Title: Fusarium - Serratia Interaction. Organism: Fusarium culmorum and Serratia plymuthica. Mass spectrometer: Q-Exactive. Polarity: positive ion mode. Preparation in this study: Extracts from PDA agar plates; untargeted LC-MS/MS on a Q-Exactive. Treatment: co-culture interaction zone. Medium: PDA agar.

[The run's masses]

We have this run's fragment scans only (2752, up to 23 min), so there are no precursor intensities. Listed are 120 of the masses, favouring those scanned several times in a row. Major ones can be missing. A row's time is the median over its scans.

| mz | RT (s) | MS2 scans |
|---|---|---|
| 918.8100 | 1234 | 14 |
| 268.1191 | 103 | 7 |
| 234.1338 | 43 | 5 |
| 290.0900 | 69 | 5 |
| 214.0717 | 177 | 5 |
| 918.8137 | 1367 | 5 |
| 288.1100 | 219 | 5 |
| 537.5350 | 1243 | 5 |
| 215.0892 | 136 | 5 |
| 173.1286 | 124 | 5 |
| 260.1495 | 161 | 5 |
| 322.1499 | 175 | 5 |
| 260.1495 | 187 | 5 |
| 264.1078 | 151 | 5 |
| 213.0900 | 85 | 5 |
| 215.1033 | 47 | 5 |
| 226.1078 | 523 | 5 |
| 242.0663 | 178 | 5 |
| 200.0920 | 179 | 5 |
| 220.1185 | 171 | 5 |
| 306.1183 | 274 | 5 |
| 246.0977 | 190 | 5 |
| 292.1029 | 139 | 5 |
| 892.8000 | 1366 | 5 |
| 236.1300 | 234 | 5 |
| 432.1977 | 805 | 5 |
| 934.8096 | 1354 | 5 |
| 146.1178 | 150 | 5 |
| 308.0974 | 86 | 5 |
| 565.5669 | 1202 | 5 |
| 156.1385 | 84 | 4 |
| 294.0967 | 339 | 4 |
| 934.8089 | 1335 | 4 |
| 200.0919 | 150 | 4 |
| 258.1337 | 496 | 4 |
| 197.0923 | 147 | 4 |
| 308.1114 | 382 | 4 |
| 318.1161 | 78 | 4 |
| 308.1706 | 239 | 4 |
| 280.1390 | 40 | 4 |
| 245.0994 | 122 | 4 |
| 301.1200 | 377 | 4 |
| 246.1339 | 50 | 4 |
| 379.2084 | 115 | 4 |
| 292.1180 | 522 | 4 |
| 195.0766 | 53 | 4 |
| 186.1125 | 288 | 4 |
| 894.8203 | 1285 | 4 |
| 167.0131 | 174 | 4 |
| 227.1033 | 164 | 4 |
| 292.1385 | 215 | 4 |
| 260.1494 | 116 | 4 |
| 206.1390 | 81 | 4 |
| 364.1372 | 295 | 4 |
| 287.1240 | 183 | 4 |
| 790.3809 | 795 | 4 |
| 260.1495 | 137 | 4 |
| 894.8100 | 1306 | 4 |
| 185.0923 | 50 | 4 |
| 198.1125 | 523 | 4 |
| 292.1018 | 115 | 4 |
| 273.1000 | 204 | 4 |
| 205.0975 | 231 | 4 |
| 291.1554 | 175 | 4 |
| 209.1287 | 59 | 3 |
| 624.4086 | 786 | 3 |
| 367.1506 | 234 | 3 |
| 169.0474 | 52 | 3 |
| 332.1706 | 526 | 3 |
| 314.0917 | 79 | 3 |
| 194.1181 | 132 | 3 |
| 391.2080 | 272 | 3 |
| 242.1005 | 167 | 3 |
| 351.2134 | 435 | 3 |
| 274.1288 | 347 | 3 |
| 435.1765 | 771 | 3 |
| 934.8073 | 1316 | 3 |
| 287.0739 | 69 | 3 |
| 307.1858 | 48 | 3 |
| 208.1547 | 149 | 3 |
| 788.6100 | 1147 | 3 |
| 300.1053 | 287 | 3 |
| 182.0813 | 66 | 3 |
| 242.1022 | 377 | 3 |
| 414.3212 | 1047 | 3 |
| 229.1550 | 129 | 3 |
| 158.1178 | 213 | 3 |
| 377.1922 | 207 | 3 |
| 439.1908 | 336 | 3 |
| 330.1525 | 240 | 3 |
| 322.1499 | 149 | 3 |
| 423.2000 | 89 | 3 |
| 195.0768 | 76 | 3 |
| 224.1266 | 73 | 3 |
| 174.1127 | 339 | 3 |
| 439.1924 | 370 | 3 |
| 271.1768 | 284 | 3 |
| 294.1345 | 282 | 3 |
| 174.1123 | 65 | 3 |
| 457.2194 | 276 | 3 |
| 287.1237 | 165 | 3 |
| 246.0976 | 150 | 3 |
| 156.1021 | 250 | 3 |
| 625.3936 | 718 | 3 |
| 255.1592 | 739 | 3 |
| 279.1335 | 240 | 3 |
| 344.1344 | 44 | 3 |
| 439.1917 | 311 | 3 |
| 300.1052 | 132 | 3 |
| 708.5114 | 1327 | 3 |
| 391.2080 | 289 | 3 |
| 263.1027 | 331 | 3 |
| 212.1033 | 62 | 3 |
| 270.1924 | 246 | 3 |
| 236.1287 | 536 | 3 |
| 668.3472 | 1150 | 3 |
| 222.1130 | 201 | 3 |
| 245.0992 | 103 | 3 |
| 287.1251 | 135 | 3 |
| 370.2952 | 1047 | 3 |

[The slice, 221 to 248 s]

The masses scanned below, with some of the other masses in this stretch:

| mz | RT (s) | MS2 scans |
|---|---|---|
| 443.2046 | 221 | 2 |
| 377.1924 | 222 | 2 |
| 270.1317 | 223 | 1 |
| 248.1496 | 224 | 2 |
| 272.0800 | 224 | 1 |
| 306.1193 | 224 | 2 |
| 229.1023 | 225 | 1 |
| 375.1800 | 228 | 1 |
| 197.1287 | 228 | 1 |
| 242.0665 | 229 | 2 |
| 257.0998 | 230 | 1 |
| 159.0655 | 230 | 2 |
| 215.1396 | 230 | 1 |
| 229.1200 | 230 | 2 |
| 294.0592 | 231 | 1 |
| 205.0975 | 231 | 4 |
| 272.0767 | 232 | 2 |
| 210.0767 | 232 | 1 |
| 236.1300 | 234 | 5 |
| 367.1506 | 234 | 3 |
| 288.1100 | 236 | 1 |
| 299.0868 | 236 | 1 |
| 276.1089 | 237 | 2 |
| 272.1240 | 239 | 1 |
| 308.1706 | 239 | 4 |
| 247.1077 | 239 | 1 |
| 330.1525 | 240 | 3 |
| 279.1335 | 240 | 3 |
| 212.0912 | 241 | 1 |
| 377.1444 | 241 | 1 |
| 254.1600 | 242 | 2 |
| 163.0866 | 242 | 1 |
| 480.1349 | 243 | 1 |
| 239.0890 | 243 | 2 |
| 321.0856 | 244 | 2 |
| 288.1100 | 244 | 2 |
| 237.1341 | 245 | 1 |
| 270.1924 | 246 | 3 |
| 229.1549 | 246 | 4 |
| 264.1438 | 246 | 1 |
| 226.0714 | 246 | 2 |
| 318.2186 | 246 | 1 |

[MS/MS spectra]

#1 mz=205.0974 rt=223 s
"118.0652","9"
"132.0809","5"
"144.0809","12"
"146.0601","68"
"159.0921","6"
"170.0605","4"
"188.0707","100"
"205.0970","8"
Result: Tryptophan, C11H12N2O2, [M+H]+, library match (level 2). SMILES NC(Cc1c[nH]c2ccccc12)C(=O)O Ambiguous: O=C(O)CNCc1c[nH]c2ccccc12 fits too.
Fragment ions: 118.0652 = C8H8N+ (C3H5NO2 lost) | 132.0809 = C9H10N+ (C2H3NO2 lost) | 144.0809 = C10H10N+ (CH3NO2 lost) | 146.0601 = C9H8NO+ (C2H5NO lost) | 159.0921 = C10H11N2+ (CH2O2 lost) | 170.0605 = C11H8NO+ (H2O + NH3 lost) | 188.0707 = C11H10NO2+ (NH3 lost) | 205.0970 = C11H13N2O2+ (precursor)

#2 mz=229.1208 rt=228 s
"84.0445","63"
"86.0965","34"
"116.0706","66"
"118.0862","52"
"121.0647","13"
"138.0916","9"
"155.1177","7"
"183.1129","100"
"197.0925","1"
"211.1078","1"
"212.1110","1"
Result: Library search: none. Formula: undetermined. Low-mass fragments fit 121.0647 C8H9O+, 86.0965 C5H12N+. Often a marker: 86.0965 (leucine or isoleucine immonium); isomers are possible.

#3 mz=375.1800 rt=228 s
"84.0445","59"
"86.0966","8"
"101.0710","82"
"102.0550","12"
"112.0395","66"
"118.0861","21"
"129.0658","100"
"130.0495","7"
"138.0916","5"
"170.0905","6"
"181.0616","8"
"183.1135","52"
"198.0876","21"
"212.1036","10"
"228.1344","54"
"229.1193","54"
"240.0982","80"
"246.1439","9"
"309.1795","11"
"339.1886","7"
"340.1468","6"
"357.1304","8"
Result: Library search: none. Formula: undetermined. Low-mass fragments fit 130.0495 C5H8NO3+, 129.0658 C5H9N2O2+, 118.0861 C5H12NO2+, 112.0395 C5H6NO2+, 102.0550 C4H8NO2+, 101.0710 C4H9N2O+, 86.0966 C5H12N+, 84.0445 C4H6NO+. Often a marker: 84.0445 (glutamate or glutamine fragment); isomers are possible.

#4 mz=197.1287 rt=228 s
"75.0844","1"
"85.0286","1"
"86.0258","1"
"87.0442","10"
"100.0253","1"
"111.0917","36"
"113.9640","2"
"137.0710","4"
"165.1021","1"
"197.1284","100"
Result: C10H17N2O2+; most likely C10H16N2O2 as [M+H]+. No structure assigned. (p = 0.82).
Fragment ions: 87.0442 = C4H7O2+ | 111.0917 = C6H11N2+ (C4H6O2 lost) | 137.0710 = C7H9N2O+ (C3H8O lost) | 197.1284 = C10H17N2O2+ (precursor)

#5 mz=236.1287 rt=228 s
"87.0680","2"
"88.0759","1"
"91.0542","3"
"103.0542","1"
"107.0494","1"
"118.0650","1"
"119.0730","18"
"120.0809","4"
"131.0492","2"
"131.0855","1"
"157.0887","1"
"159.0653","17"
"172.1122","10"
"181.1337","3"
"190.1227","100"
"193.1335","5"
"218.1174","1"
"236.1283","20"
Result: C13H18NO3+; most likely C13H17NO3 as [M+H]+. No structure assigned. (p = 0.90).
Fragment ions: 119.0730 = C8H9N+• | 172.1122 = C12H14N+ (CH2O2 + H2O lost) | 190.1227 = C12H16NO+ (CH2O2 lost) | 236.1283 = C13H18NO3+ (precursor)
Structure candidates for C13H17NO3 [M+H]+, most likely first: CCc1ccccc1OC(=O)C1CC(O)CN1, p=11% | something else, p=89%

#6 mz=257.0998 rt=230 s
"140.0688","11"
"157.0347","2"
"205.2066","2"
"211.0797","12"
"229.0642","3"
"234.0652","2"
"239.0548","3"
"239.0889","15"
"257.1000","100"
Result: Tentative composition C10H18NaO6+. This scan alone may not settle the call.

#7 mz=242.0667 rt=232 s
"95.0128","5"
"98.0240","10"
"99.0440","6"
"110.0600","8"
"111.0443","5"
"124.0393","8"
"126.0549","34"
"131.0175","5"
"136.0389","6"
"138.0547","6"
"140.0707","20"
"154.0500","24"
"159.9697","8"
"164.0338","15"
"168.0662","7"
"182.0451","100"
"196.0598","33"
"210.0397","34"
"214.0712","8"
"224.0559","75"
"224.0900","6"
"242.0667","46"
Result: Composition C10H12NO6+; not identified further. (p = 1.00).
Fragment ions: 95.0128 = C5H3O2+ | 98.0240 = C4H4NO2+ | 99.0440 = C5H7O2+ | 110.0600 = C6H8NO+ | 111.0443 = C6H7O2+ | 124.0393 = C6H6NO2+ | 126.0549 = C6H8NO2+ | 136.0389 = C7H6NO2+ | 138.0547 = C7H8NO2+ | 140.0707 = C7H10NO2+ | 154.0500 = C7H8NO3+ (C3H4O3 lost) | 164.0338 = C8H6NO3+ (C2H6O3 lost) | 168.0662 = C8H10NO3+ (C2H2O3 lost) | 182.0451 = C8H8NO4+ (C2H4O2 lost) | 196.0598 = C9H10NO4+ (CH2O2 lost) | 210.0397 = C9H8NO5+ (CH4O lost) | 214.0712 = C9H12NO5+ (CO lost) | 224.0559 = C10H10NO5+ (H2O lost) | 242.0667 = C10H12NO6+ (precursor)

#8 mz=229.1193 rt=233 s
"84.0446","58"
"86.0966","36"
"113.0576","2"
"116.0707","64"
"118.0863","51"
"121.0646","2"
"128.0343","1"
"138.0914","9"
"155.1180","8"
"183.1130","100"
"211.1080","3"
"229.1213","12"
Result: C10H16N2O4, [M+H]+: Pyroglutamylvaline or an isomer (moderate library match). CC(C)C(NC(=O)C1CCC(=O)N1)C(=O)O. Class: Organic acids and derivatives > Carboxylic acids and derivatives.
Fragment ions: 84.0446 = C4H6NO+ | 86.0966 = C5H12N+ | 116.0707 = C5H10NO2+ | 118.0863 = C5H12NO2+ | 138.0914 = C8H12NO+ (C2H5NO3 lost) | 155.1180 = C8H15N2O+ (C2H2O3 lost) | 183.1130 = C9H15N2O2+ (CH2O2 lost) | 211.1080 = C10H15N2O3+ (H2O lost)

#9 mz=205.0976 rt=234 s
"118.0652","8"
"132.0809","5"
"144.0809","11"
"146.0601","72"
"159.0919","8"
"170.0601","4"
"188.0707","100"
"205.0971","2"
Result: [M+H]+ of Tryptophan (C11H12N2O2); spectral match. c12ccccc1[nH]cc2CC(N)C(=O)O The isomer O=C(O)CNCc1c[nH]c2ccccc12 fits about as well.
Fragment ions: 118.0652 = C8H8N+ (C3H5NO2 lost) | 132.0809 = C9H10N+ (C2H3NO2 lost) | 144.0809 = C10H10N+ (CH3NO2 lost) | 146.0601 = C9H8NO+ (C2H5NO lost) | 159.0919 = C10H11N2+ (CH2O2 lost) | 170.0601 = C11H8NO+ (H2O + NH3 lost) | 188.0707 = C11H10NO2+ (NH3 lost) | 205.0971 = C11H13N2O2+ (precursor)

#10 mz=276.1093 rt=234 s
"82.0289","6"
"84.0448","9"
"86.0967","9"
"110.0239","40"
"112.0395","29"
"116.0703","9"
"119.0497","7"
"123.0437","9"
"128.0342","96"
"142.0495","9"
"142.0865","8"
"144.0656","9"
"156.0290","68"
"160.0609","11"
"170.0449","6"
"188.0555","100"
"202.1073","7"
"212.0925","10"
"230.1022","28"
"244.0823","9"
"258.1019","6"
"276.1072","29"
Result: C11H18NO7+; most likely C11H17NO7 as [M+H]+. No structure assigned. (p = 0.95). Class: Carboxylic acids and derivatives.
Fragment ions: 82.0289 = C4H4NO+ | 84.0448 = C4H6NO+ | 86.0967 = C5H12N+ | 110.0239 = C5H4NO2+ | 112.0395 = C5H6NO2+ | 116.0703 = C5H10NO2+ | 119.0497 = C8H7O+ | 123.0437 = C7H7O2+ | 128.0342 = C5H6NO3+ | 142.0495 = C6H8NO3+ | 142.0865 = C7H12NO2+ | 144.0656 = C6H10NO3+ | 156.0290 = C6H6NO4+ | 160.0609 = C6H10NO4+ | 170.0449 = C7H8NO4+ | 188.0555 = C7H10NO5+ (C4H8O2 lost) | 202.1073 = C9H16NO4+ (C2H2O3 lost) | 212.0925 = C10H14NO4+ (CH2O2 + H2O lost) | 230.1022 = C10H16NO5+ (CH2O2 lost) | 244.0823 = C10H14NO6+ (CH4O lost) | 276.1072 = C11H18NO7+ (precursor)

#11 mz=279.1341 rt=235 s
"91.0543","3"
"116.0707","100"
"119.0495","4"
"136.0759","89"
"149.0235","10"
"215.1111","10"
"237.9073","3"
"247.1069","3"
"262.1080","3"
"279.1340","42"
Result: [M+H]+, C14H18N2O4, NC(Cc1ccc(O)cc1)C(=O)N1CCCC1C(=O)O, tyrosyl-proline [level 2]. Compound class: Organic acids and derivatives / Carboxylic acids and derivatives.
Fragment ions: 91.0543 = C7H7+ benzyl/tropylium | 116.0707 = C5H10NO2+ from *N1CCCC1C(=O)O | 119.0495 = C8H7O+ | 136.0759 = C8H10NO+ tyrosine immonium | 149.0235 = C8H5O3+ | 262.1080 = C14H16NO4+ (NH3 lost) | 279.1340 = C14H19N2O4+ (precursor)

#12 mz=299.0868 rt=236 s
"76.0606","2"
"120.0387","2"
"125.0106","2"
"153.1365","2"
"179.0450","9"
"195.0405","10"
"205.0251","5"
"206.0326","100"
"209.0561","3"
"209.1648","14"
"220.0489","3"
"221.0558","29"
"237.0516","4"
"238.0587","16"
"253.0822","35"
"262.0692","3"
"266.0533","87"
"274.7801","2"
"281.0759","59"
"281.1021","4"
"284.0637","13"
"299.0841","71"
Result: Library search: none. Formula candidates: C12H15N2O7+ 0.85. If right, neutral C12H14N2O7, [M+H]+. Under C12H15N2O7+: fragments: 281.0759 C12H13N2O6+, 253.0822 C11H13N2O5+, 221.0558 C10H9N2O4+, 205.0251 C9H5N2O4+, 195.0405 C8H7N2O4+, 179.0450 C8H7N2O3+. Mass differences fit H2O to 281.0759, CH2O2 to 253.0822.

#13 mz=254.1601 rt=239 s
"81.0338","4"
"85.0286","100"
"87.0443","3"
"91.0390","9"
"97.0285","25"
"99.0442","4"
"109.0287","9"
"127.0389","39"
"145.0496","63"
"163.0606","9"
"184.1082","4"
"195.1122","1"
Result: C10H24NO6+; most likely C10H20O6 as [M+NH4]+. No structure assigned. (p = 0.99).
Fragment ions: 85.0286 = C4H5O2+ | 91.0390 = C3H7O3+ | 97.0285 = C5H5O2+ | 99.0442 = C5H7O2+ | 109.0287 = C6H5O2+ | 127.0389 = C6H7O3+
Structure candidates for C10H20O6 [M+NH4]+, most likely first: Butyl-a-glucopyranoside, CCCCOC1OC(CO)C(O)C(O)C1O, p=15% | 2-butan-2-yloxy-6-(hydroxymethyl)oxane-3,4,5-triol, CCC(C)OC1OC(CO)C(O)C(O)C1O, p=9% | 2-(hydroxymethyl)-6-(2-methylpropoxy)oxane-3,4,5-triol, CC(C)COC1OC(CO)C(O)C(O)C1O, p=7% | n-butyl-beta-d-fructopyranoside, CCCCOC1(CO)OCC(O)C(O)C1O, p=3% | something else, p=66%

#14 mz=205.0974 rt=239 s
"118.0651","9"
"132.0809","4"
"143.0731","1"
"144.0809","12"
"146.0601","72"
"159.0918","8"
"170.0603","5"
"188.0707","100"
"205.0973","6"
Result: Putatively Tryptophan (C11H12N2O2, [M+H]+): O=C(O)C(N)Cc1c[nH]c2ccccc12 Alternative with the same formula: O=C(O)CNCc1c[nH]c2ccccc12. (Organoheterocyclic compounds > Indoles and derivatives).
Fragment ions: 118.0651 = C8H8N+ (C3H5NO2 lost) | 132.0809 = C9H10N+ (C2H3NO2 lost) | 144.0809 = C10H10N+ (CH3NO2 lost) | 146.0601 = C9H8NO+ (C2H5NO lost) | 159.0918 = C10H11N2+ (CH2O2 lost) | 170.0603 = C11H8NO+ (H2O + NH3 lost) | 188.0707 = C11H10NO2+ (NH3 lost) | 205.0973 = C11H13N2O2+ (precursor)

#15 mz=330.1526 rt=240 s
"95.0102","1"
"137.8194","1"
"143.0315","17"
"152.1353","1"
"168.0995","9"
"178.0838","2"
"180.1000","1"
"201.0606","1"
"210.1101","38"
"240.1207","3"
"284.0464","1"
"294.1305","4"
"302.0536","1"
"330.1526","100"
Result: C13H25NNaO7+; most likely C13H25NO7 as [M+Na]+. No structure assigned. (p = 0.98).
Fragment ions: 143.0315 = C4H8NaO4+ | 168.0995 = C7H15NNaO2+ | 178.0838 = C8H13NNaO2+ | 210.1101 = C9H17NNaO3+ | 240.1207 = C10H19NNaO4+ (C3H6O3 lost) | 330.1526 = C13H25NNaO7+ (precursor)

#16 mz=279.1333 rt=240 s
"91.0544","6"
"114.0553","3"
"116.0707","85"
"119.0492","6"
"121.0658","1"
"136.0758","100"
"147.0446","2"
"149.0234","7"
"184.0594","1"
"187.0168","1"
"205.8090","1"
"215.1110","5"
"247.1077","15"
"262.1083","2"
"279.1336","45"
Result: [M+H]+, C14H18N2O4, OC(=O)C1CCCN1C(=O)C(N)Cc1ccc(O)cc1, tyrosyl-proline [level 2]. Class: Organic acids and derivatives > Carboxylic acids and derivatives.
Fragment ions: 91.0544 = C7H7+ benzyl/tropylium | 114.0553 = C5H8NO2+ from *N1CCCC1C(=O)O | 116.0707 = C5H10NO2+ from *N1CCCC1C(=O)O | 119.0492 = C8H7O+ | 121.0658 = C8H9O+ | 136.0758 = C8H10NO+ tyrosine immonium | 147.0446 = C9H7O2+ | 262.1083 = C14H16NO4+ (NH3 lost) | 279.1336 = C14H19N2O4+ (precursor)

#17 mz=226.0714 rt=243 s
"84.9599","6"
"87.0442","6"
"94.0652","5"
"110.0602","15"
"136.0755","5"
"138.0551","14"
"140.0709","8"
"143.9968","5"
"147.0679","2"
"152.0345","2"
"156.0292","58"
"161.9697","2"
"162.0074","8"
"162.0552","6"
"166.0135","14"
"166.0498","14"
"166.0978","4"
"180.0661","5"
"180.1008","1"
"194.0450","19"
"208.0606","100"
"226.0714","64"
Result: C10H12NO5+; most likely C10H11NO5 as [M+H]+. No structure assigned. (p = 0.84).
Fragment ions: 87.0442 = C4H7O2+ | 94.0652 = C6H8N+ | 110.0602 = C6H8NO+ | 136.0755 = C8H10NO+ (C2H2O4 lost) | 138.0551 = C7H8NO2+ (C3H4O3 lost) | 140.0709 = C7H10NO2+ (C3H2O3 lost) | 156.0292 = C6H6NO4+ (C4H6O lost) | 162.0552 = C9H8NO2+ (CH2O2 + H2O lost) | 166.0135 = C7H4NO4+ (C3H8O lost) | 166.0498 = C8H8NO3+ (C2H4O2 lost) | 180.0661 = C9H10NO3+ (CH2O2 lost) | 194.0450 = C9H8NO4+ (CH4O lost) | 208.0606 = C10H10NO4+ (H2O lost) | 226.0714 = C10H12NO5+ (precursor)

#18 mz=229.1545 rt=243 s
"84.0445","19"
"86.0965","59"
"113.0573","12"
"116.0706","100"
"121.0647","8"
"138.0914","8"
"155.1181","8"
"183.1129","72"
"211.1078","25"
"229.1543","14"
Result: C11H21N2O3+; most likely C11H20N2O3 as [M+H]+. No structure assigned. (p = 0.96). Class: Carboxylic acids and derivatives.
Fragment ions: 84.0445 = C4H6NO+ | 86.0965 = C5H12N+ | 116.0706 = C5H10NO2+ | 121.0647 = C8H9O+ | 138.0914 = C8H12NO+ (C3H9NO2 lost) | 155.1181 = C8H15N2O+ (C3H6O2 lost) | 183.1129 = C9H15N2O2+ (C2H6O lost) | 229.1543 = C11H21N2O3+ (precursor)

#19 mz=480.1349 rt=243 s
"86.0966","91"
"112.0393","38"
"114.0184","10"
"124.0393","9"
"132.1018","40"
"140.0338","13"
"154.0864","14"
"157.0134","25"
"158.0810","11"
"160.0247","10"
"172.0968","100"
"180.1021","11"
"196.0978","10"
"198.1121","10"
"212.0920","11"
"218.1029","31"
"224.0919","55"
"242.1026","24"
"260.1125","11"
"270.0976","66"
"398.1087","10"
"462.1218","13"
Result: Formula only (level 4): ion C18H26NO14+; adduct uncertain.
Fragment ions: 86.0966 = C5H12N+ | 112.0393 = C5H6NO2+ | 114.0184 = C4H4NO3+ | 124.0393 = C6H6NO2+ | 132.1018 = C6H14NO2+ | 140.0338 = C6H6NO3+ | 154.0864 = C8H12NO2+ | 157.0134 = C6H5O5+ | 158.0810 = C7H12NO3+ | 160.0247 = C5H6NO5+ | 172.0968 = C8H14NO3+ | 180.1021 = C10H14NO2+ | 196.0978 = C10H14NO3+ | 198.1121 = C10H16NO3+ | 212.0920 = C10H14NO4+ | 218.1029 = C9H16NO5+ | 224.0919 = C11H14NO4+ | 242.1026 = C11H16NO5+ | 260.1125 = C11H18NO6+ | 270.0976 = C12H16NO6+ | 398.1087 = C17H20NO10+

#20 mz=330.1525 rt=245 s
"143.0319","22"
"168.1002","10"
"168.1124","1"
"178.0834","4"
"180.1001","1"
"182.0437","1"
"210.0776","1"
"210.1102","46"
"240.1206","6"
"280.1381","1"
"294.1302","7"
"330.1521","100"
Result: C13H25NNaO7+; most likely C13H25NO7 as [M+Na]+. No structure assigned. (p = 0.98).
Fragment ions: 143.0319 = C4H8NaO4+ | 168.1002 = C7H15NNaO2+ | 178.0834 = C8H13NNaO2+ | 210.1102 = C9H17NNaO3+ | 240.1206 = C10H19NNaO4+ (C3H6O3 lost) | 330.1521 = C13H25NNaO7+ (precursor)

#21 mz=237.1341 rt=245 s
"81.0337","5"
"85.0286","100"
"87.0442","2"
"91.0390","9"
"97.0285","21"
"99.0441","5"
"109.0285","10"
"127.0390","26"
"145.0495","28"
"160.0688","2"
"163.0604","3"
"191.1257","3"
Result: C10H21O6+; most likely C10H20O6 as [M+H]+. No structure assigned. (p = 0.99).
Fragment ions: 81.0337 = C5H5O+ | 85.0286 = C4H5O2+ | 91.0390 = C3H7O3+ | 97.0285 = C5H5O2+ | 99.0441 = C5H7O2+ | 109.0285 = C6H5O2+ | 127.0390 = C6H7O3+
Structure candidates for C10H20O6 [M+H]+, most likely first: Butyl-a-glucopyranoside, CCCCOC1OC(CO)C(O)C(O)C1O, p=11% | 2-butan-2-yloxy-6-(hydroxymethyl)oxane-3,4,5-triol, CCC(C)OC1OC(CO)C(O)C(O)C1O, p=5% | 2-(hydroxymethyl)-6-(2-methylpropoxy)oxane-3,4,5-triol, CC(C)COC1OC(CO)C(O)C(O)C1O, p=5% | something else, p=79%

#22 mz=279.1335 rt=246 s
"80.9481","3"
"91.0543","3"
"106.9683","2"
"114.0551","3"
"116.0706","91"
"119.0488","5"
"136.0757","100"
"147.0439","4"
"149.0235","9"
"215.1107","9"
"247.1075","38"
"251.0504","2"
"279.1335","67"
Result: Composition C14H19N2O4+; not identified further. (p = 1.00). Class: Carboxylic acids and derivatives.
Fragment ions: 116.0706 = C5H10NO2+ | 119.0488 = C8H7O+ | 136.0757 = C8H10NO+ | 147.0439 = C9H7O2+ | 149.0235 = C8H5O3+ | 247.1075 = C13H15N2O3+ (CH4O lost) | 279.1335 = C14H19N2O4+ (precursor)

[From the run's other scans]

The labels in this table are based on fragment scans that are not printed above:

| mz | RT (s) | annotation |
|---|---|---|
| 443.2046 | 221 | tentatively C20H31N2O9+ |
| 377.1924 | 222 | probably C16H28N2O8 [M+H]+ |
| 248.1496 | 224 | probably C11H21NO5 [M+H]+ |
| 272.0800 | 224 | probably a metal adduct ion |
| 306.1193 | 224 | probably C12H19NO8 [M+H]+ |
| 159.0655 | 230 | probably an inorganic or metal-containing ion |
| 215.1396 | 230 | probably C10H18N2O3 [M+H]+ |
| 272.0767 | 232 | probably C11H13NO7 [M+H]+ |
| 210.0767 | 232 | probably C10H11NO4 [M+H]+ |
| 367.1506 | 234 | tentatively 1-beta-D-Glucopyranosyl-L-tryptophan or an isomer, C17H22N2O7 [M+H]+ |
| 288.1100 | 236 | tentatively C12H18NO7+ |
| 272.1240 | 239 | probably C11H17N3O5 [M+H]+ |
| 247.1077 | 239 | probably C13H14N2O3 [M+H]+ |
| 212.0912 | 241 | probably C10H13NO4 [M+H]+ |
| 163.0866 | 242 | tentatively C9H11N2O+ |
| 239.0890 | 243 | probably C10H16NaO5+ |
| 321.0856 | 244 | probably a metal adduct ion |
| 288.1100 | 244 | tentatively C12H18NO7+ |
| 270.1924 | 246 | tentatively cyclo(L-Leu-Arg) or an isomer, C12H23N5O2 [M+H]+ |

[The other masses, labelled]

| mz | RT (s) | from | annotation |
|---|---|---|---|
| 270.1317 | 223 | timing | probably [M+Na]+ of the molecule that gives 248.1496 (C11H21NO5) |
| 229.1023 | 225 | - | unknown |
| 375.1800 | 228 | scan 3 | unknown |
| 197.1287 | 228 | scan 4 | probably C10H16N2O2 [M+H]+ |
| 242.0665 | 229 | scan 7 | C10H12NO6+ |
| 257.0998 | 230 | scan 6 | tentatively C10H18NaO6+ |
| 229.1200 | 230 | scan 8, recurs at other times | tentatively Pyroglutamylvaline or an isomer, C10H16N2O4 [M+H]+ (perhaps background, or a peak's tail) |
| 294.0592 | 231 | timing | probably [M+Na]+ of the molecule that gives 272.0767 (C11H13NO7) |
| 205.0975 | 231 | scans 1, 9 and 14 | putatively Tryptophan or an isomer, C11H12N2O2 [M+H]+ |
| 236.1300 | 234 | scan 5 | probably C13H17NO3 [M+H]+ |
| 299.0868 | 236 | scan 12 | unknown |
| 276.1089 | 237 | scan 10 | probably C11H17NO7 [M+H]+ |
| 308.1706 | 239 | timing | probably [M+H]+ of the molecule that gives 330.1525 (C13H25NO7) |
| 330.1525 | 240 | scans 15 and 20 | probably C13H25NO7 [M+Na]+ |
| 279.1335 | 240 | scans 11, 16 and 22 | putatively tyrosyl-proline, C14H18N2O4 [M+H]+ |
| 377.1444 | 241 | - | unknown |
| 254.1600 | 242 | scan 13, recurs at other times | probably C10H20O6 [M+NH4]+ (perhaps background, or a peak's tail) |
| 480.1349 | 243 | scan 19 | C18H26NO14+ |
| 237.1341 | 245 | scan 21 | probably C10H20O6 [M+H]+ |
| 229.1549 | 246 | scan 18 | probably C11H20N2O3 [M+H]+ |
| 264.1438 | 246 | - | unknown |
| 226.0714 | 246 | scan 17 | probably C10H11NO5 [M+H]+ |
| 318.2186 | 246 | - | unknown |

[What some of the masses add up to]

- At 224 s, 2 masses probably come from one molecule, C11H21NO5: 248.1496 [M+H]+ and 270.1317 [M+Na]+.
- At 232 s, 2 masses probably come from one molecule, C11H13NO7: 272.0767 [M+H]+ and 294.0592 [M+Na]+.
- At 240 s, 2 masses probably come from one molecule, C13H25NO7: 330.1525 [M+Na]+ and 308.1706 [M+H]+.